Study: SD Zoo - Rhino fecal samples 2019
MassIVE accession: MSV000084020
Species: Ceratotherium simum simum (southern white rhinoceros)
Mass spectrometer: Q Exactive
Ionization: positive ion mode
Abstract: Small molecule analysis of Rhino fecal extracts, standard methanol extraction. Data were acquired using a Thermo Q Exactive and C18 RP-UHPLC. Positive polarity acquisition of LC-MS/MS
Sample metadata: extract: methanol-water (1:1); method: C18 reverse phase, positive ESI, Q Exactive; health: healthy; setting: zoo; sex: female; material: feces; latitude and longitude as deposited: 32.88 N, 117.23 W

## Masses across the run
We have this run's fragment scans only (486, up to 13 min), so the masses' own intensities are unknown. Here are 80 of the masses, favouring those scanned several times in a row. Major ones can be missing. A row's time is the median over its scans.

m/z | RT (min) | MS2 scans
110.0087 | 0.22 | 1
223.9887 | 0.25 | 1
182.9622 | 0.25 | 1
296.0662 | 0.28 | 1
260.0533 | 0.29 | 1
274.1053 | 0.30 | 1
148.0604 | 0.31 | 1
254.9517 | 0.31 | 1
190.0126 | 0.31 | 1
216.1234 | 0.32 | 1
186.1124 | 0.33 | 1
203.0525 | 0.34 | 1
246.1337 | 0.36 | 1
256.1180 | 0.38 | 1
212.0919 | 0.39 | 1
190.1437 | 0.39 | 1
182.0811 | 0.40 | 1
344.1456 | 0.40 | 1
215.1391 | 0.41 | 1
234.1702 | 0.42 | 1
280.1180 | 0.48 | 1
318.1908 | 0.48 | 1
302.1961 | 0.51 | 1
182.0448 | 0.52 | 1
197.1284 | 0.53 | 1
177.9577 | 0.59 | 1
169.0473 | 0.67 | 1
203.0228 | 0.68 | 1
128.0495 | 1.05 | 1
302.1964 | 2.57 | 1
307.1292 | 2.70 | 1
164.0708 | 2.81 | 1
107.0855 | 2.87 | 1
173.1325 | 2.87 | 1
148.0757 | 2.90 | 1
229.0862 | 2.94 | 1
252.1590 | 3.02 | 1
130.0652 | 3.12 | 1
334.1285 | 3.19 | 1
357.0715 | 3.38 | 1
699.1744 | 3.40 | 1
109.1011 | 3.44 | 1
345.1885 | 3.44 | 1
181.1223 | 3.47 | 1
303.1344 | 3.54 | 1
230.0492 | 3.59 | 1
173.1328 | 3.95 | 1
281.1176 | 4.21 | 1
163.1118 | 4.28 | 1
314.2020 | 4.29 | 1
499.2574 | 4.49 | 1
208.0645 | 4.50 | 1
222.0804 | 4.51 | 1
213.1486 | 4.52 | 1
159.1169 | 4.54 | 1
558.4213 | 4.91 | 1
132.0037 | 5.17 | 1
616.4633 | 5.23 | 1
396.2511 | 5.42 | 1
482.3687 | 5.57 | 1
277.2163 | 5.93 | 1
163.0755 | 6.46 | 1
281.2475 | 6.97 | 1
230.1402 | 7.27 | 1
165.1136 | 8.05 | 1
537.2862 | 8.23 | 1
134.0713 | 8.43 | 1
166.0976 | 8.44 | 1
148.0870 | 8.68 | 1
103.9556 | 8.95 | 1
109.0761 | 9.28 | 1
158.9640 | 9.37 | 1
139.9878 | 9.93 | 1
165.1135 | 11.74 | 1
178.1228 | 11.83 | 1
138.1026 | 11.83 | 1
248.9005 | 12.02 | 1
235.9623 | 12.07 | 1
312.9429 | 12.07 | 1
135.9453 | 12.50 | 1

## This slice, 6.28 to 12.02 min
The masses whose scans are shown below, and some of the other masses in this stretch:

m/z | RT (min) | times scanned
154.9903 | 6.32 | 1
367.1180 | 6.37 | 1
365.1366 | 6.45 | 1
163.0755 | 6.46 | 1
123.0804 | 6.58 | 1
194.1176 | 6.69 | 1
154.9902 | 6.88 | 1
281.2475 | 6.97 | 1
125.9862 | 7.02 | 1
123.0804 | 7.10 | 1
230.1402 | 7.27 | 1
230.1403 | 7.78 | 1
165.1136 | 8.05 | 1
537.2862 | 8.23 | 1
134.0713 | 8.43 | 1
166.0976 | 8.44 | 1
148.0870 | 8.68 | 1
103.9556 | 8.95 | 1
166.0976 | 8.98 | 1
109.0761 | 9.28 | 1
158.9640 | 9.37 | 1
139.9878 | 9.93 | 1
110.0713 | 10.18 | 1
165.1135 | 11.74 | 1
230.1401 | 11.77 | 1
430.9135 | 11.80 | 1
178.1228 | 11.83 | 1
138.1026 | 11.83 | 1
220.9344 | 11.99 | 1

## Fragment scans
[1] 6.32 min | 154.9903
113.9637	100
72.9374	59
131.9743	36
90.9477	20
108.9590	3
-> Likely inorganic or metal-containing ion.

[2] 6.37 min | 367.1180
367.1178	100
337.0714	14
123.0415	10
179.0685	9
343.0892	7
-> Ion formula C21H19O6+; adduct and structure open. A better scan would help confirm this.

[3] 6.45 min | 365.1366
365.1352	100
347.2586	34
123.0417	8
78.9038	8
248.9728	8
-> Tentative composition C20H22NaO5+. A better scan would help confirm this.

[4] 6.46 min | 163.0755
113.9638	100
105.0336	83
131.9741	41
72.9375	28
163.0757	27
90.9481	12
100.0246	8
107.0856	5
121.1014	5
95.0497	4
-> Ion formula C10H11O2+; adduct and structure open. Some main peaks are unassigned, so the spectrum may be mixed.

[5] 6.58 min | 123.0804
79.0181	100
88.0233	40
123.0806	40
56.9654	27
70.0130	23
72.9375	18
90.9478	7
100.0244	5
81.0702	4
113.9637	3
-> Ion C8H11O+, likely [M+H]+ of C8H10O; structure open.

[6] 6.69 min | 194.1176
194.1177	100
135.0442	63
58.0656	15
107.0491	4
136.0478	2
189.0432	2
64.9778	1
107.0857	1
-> Tentatively (4-carboxyphenyl)methyl-trimethylazanium, C[N+](C)(C)Cc1ccc(C(=O)O)cc1 (C11H16NO2, [M]+).
Peak formulas, by exact mass:
- 58.0656 C3H8N+ (loss of C8H8O2)
- 107.0491 C7H7O+ (loss of C4H9NO)
- 135.0442 C8H7O2+ (loss of C3H9N)
- 194.1177 C11H16NO2+ precursor
Candidates for C11H16NO2 [M]+, with the chance of each:
- 0.57 (4-carboxyphenyl)methyl-trimethylazanium, C[N+](C)(C)Cc1ccc(C(=O)O)cc1
- 0.06 (3-carboxyphenyl)methyl-trimethylazanium, C[N+](C)(C)Cc1cccc(C(=O)O)c1
- 0.37 other

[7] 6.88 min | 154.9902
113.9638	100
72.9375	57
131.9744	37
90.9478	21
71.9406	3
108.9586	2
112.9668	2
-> Likely inorganic or metal-containing ion.

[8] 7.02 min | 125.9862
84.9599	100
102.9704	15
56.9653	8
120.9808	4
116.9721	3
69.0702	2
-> Probably not a sample metabolite as such: calcium adduct ion, CaC3H4NO2+.

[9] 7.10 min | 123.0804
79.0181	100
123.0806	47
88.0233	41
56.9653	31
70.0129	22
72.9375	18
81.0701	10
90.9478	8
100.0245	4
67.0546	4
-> Ion C8H11O+, likely [M+H]+ of C8H10O; structure open.

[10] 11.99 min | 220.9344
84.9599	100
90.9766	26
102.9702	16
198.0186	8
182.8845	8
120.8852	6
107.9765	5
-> Likely inorganic or metal-containing ion.

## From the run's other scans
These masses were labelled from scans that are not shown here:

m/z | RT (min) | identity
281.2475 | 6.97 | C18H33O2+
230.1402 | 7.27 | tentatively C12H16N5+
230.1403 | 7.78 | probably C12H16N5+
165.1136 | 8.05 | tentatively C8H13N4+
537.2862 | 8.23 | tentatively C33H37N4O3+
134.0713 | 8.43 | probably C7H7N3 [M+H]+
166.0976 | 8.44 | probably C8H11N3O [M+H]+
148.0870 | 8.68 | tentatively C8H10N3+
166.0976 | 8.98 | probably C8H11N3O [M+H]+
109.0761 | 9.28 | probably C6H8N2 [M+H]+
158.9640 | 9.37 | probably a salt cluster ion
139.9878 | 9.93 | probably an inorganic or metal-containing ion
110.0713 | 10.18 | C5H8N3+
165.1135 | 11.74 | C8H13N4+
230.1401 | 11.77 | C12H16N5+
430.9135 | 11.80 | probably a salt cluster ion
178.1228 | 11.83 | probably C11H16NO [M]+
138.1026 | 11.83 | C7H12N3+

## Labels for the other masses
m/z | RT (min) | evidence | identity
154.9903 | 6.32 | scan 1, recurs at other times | probably an inorganic or metal-containing ion (perhaps background, or a peak's tail)
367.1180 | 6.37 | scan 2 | probably C21H19O6+
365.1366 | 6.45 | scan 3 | tentatively C20H22NaO5+
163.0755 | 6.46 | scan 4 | probably C10H11O2+ (the spectrum may be mixed)
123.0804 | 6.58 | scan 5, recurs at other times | probably C8H10O [M+H]+ (perhaps background, or a peak's tail)
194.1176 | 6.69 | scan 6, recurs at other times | tentatively (4-carboxyphenyl)methyl-trimethylazanium, C11H16NO2 [M]+, usually a lab contaminant (perhaps background, or a peak's tail)
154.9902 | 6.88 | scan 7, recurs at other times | probably an inorganic or metal-containing ion (perhaps background, or a peak's tail)
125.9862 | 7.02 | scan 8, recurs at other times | probably a calcium adduct ion (perhaps background, or a peak's tail)
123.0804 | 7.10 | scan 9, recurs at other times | probably C8H10O [M+H]+ (perhaps background, or a peak's tail)
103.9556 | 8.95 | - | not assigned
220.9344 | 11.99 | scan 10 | probably an inorganic or metal-containing ion